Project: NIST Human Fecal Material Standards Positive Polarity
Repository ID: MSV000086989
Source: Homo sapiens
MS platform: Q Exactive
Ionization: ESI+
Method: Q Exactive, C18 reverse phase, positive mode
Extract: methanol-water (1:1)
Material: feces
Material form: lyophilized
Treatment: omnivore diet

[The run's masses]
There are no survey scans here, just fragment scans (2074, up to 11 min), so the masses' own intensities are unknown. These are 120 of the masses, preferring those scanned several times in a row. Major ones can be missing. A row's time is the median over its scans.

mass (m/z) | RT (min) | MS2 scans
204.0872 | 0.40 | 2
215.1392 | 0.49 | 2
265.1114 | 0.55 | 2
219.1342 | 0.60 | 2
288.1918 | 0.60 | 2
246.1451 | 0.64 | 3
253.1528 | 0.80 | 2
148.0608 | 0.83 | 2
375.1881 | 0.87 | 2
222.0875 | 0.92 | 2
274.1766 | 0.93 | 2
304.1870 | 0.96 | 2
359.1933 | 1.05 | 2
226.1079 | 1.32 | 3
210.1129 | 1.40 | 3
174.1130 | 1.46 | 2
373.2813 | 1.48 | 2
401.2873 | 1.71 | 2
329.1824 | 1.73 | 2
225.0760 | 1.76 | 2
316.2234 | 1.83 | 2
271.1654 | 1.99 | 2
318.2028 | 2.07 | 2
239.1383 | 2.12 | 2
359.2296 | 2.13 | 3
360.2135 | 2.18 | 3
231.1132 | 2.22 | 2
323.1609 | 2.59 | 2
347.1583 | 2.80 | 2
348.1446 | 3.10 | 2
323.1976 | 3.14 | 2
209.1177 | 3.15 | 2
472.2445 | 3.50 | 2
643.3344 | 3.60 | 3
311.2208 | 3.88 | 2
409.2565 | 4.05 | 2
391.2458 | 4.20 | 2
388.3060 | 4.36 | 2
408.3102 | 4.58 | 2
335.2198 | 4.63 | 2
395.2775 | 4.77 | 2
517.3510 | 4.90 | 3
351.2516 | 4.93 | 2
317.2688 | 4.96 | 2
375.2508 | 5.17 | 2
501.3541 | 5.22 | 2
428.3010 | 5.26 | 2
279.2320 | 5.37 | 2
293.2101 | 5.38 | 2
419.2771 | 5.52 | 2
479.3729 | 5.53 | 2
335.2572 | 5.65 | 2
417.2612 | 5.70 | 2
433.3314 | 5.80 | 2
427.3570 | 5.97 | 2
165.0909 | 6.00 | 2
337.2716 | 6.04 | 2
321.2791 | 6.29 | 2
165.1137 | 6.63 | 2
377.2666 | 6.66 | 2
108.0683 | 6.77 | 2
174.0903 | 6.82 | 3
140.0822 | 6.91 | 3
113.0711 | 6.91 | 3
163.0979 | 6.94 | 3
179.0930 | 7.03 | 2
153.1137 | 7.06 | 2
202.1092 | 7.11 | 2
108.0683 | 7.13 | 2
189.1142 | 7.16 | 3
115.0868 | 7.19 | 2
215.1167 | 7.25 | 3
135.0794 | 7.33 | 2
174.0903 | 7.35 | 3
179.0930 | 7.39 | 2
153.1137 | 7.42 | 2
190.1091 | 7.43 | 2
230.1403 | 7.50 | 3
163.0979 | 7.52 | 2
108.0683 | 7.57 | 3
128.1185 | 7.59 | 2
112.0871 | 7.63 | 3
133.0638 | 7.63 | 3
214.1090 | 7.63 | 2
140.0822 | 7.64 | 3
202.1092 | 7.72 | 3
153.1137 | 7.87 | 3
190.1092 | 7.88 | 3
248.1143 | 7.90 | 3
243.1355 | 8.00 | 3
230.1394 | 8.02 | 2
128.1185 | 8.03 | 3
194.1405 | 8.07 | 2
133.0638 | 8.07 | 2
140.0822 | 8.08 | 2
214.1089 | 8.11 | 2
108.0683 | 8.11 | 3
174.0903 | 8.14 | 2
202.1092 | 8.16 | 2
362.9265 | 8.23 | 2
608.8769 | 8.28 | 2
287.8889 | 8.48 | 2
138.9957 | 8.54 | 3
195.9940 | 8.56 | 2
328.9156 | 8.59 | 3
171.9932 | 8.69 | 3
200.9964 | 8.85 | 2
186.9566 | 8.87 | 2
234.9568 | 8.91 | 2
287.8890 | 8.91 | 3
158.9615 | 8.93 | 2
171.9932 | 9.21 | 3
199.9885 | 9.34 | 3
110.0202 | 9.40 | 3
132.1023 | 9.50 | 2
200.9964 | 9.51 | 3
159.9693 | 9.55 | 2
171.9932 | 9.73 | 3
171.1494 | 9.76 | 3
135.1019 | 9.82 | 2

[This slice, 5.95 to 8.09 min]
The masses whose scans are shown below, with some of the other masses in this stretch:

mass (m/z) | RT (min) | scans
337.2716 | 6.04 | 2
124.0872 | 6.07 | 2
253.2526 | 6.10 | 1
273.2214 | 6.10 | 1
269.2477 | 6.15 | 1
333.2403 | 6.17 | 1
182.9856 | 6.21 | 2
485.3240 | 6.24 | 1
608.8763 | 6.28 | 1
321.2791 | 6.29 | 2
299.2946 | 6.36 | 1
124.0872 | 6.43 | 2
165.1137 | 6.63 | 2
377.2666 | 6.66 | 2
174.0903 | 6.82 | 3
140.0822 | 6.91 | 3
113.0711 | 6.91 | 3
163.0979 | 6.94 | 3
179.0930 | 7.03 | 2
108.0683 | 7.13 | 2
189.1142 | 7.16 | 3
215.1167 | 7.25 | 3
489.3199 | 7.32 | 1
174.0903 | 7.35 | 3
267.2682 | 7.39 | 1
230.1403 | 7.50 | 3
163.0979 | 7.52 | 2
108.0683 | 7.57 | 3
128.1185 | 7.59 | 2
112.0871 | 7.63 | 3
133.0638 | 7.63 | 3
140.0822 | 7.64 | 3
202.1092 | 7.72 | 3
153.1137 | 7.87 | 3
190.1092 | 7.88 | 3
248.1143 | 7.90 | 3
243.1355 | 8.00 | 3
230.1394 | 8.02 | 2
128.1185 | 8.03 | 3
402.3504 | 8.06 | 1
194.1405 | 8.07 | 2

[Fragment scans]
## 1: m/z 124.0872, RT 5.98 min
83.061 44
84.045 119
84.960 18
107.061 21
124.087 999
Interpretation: Ion formula probably C6H10N3+.

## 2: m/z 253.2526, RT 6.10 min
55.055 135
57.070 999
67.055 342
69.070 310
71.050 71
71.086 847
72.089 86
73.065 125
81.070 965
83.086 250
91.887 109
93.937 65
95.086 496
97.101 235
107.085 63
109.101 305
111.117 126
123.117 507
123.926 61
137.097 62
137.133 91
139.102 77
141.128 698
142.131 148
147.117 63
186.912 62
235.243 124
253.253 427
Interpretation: Composition C17H33O+; not identified further. Estimated probability 1.00. Class: Fatty Acyls.
Annotated peaks:
55.055 = C4H7+
57.070 = C4H9+
67.055 = C5H7+
69.070 = C5H9+
71.050 = C4H7O+
71.086 = C5H11+
73.065 = C4H9O+
81.070 = C6H9+
83.086 = C6H11+
95.086 = C7H11+
97.101 = C7H13+
107.085 = C8H11+
109.101 = C8H13+
111.117 = C8H15+
123.117 = C9H15+
137.133 = C10H17+
141.128 = C9H17O+
235.243 = C17H31+
253.253 = C17H33O+ (precursor)

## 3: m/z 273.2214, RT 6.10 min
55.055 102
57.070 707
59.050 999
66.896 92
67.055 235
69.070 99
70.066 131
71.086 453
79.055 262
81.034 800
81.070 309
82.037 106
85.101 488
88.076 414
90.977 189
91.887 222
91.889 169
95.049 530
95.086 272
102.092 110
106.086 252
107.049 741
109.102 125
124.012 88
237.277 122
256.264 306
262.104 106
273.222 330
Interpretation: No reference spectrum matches. No confident formula. Low-mass fragments fit 109.102 C8H13+, 107.049 C7H7O+, 95.086 C7H11+, 95.049 C6H7O+, 85.101 C6H13+, 81.070 C6H9+, 81.034 C5H5O+, 79.055 C6H7+, 71.086 C5H11+, 70.066 C4H8N+, 69.070 C5H9+, 67.055 C5H7+, 59.050 C3H7O+, 57.070 C4H9+, 55.055 C4H7+.

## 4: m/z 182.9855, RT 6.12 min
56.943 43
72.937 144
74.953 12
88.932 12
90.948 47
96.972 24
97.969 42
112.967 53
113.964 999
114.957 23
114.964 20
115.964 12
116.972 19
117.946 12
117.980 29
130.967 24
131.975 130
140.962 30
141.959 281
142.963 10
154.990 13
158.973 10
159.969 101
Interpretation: Reads as inorganic or metal-containing ion. Estimated probability 0.80.

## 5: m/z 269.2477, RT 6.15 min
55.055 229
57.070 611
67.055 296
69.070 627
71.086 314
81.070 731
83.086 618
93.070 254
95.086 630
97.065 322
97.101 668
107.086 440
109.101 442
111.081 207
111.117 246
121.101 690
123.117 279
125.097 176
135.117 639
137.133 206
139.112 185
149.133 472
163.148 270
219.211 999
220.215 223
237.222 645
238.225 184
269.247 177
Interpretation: Composition C17H33O2+; not identified further. Estimated probability 1.00.
Annotated peaks:
55.055 = C4H7+
57.070 = C4H9+
67.055 = C5H7+
69.070 = C5H9+
71.086 = C5H11+
81.070 = C6H9+
83.086 = C6H11+
93.070 = C7H9+
95.086 = C7H11+
97.065 = C6H9O+
97.101 = C7H13+
107.086 = C8H11+
109.101 = C8H13+
111.081 = C7H11O+
111.117 = C8H15+
121.101 = C9H13+
123.117 = C9H15+
125.097 = C8H13O+
135.117 = C10H15+
137.133 = C10H17+
139.112 = C9H15O+
219.211 = C16H27+
237.222 = C16H29O+
269.247 = C17H33O2+ (precursor)

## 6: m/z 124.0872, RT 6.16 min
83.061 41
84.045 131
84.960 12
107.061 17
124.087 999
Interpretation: Ion formula probably C6H10N3+.

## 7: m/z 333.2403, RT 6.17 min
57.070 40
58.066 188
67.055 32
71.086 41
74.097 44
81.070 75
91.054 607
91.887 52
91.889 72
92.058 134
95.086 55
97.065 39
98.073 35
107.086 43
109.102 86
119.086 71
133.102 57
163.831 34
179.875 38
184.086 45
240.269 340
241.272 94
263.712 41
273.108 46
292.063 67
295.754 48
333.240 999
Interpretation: Ion formula probably C19H34NaO3+. This scan alone may not settle the call.

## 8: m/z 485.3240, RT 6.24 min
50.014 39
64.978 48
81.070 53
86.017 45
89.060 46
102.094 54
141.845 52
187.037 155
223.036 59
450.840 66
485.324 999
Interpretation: Tentatively CC(CCC(=O)OCC=CCO)C1CCC2C3CCC4CC(O)CCC4(C)C3CC(O)C12C or a related isomer (C28H46O5, [M+Na]+). Another ion of the same compound would help confirm this. Estimated probability 0.67.
Annotated peaks:
81.070 = C6H9+
187.037 = C9H8NaO3+
485.324 = C28H46NaO5+ (precursor)

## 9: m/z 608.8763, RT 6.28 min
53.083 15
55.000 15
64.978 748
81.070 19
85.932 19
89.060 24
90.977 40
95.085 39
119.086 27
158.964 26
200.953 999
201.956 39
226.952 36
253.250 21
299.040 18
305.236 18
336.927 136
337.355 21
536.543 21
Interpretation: Reads as inorganic or metal-containing ion. Estimated probability 0.80.

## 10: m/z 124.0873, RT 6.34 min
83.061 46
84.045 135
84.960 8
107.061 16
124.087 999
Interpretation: Ion formula probably C6H10N3+.

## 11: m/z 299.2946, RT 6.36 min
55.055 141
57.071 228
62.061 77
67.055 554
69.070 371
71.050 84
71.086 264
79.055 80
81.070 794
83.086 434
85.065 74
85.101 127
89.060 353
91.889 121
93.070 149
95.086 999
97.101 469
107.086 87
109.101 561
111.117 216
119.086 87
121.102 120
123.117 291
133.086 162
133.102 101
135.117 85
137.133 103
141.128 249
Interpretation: Ion C19H39O2+, likely [M+H]+ of C19H38O2; structure open. Estimated probability 0.83.
Structure candidates for C19H38O2 [M+H]+, most likely first:
nonadec-10-ene-1,2-diol, CCCCCCCCC=CCCCCCCCC(O)CO (7%)
10-hydroxynonadecan-2-one, CCCCCCCCCC(O)CCCCCCCC(C)=O (5%)
not listed (88%)
Annotated peaks:
55.055 = C4H7+
57.071 = C4H9+
67.055 = C5H7+
69.070 = C5H9+
71.050 = C4H7O+
71.086 = C5H11+
79.055 = C6H7+
81.070 = C6H9+
83.086 = C6H11+
85.065 = C5H9O+
85.101 = C6H13+
93.070 = C7H9+
95.086 = C7H11+
97.101 = C7H13+
107.086 = C8H11+
109.101 = C8H13+
111.117 = C8H15+
121.102 = C9H13+
123.117 = C9H15+
135.117 = C10H15+
137.133 = C10H17+
141.128 = C9H17O+

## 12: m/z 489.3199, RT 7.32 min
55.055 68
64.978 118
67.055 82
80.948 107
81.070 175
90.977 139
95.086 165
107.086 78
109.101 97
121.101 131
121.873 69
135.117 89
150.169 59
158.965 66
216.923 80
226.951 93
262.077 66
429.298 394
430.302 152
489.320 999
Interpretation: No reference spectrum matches. No confident formula. Neutral losses: C2H4O2 to 429.298. Low-mass fragments fit 135.117 C10H15+, 121.101 C9H13+, 109.101 C8H13+, 107.086 C8H11+, 95.086 C7H11+, 81.070 C6H9+, 67.055 C5H7+, 55.055 C4H7+.

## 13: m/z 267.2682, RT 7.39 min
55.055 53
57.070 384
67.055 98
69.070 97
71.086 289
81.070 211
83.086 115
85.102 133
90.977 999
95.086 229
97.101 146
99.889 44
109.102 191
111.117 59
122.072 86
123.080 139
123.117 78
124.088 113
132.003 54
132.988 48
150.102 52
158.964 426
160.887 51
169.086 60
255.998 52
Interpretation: Ion formula probably C18H35O+. This spectrum alone may not be enough to confirm it. Estimated probability 0.81.
Annotated peaks:
55.055 = C4H7+
57.070 = C4H9+
67.055 = C5H7+
69.070 = C5H9+
71.086 = C5H11+
81.070 = C6H9+
83.086 = C6H11+
85.102 = C6H13+
95.086 = C7H11+
97.101 = C7H13+
109.102 = C8H13+
111.117 = C8H15+
123.117 = C9H15+

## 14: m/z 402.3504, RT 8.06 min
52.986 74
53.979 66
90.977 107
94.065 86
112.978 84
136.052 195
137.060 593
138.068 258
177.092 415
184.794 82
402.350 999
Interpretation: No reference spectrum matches. No confident formula. Low-mass fragments fit 137.060 C8H9O2+, 94.065 C6H8N+.

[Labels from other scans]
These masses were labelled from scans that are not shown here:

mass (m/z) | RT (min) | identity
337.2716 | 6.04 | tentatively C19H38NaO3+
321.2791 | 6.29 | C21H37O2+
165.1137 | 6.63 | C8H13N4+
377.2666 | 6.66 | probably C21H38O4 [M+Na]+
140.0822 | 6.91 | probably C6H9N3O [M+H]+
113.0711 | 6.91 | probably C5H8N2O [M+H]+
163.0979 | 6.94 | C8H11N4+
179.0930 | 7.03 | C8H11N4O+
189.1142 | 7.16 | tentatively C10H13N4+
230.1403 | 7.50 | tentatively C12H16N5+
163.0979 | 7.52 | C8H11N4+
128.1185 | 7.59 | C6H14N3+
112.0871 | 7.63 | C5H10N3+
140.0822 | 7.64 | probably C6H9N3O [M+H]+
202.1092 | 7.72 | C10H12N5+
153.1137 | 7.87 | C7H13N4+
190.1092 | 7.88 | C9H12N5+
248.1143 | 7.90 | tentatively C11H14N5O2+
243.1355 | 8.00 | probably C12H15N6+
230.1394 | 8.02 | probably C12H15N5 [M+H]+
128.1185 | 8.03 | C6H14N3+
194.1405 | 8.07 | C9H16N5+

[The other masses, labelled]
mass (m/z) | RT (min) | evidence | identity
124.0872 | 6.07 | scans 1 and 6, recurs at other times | tentatively C6H10N3+ (perhaps background, or a peak's tail)
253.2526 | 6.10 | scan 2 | C17H33O+
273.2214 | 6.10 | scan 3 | unassigned
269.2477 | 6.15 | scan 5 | C17H33O2+
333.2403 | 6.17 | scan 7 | tentatively C19H34NaO3+
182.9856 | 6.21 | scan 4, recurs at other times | probably an inorganic or metal-containing ion (perhaps background, or a peak's tail)
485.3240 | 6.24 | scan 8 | tentatively CC(CCC(=O)OCC=CCO)C1CCC2C3CCC4CC(O)CCC4(C)C3CC(O)C12C or an isomer, C28H46O5 [M+Na]+
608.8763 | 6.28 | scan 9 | probably an inorganic or metal-containing ion
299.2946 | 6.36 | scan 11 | probably C19H38O2 [M+H]+
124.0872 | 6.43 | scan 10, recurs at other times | tentatively C6H10N3+ (perhaps background, or a peak's tail)
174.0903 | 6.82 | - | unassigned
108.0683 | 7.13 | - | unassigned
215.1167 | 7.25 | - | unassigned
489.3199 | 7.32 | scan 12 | unassigned
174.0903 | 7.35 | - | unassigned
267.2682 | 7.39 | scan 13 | tentatively C18H35O+
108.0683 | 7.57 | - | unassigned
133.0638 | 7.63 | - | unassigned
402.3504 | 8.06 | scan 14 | unassigned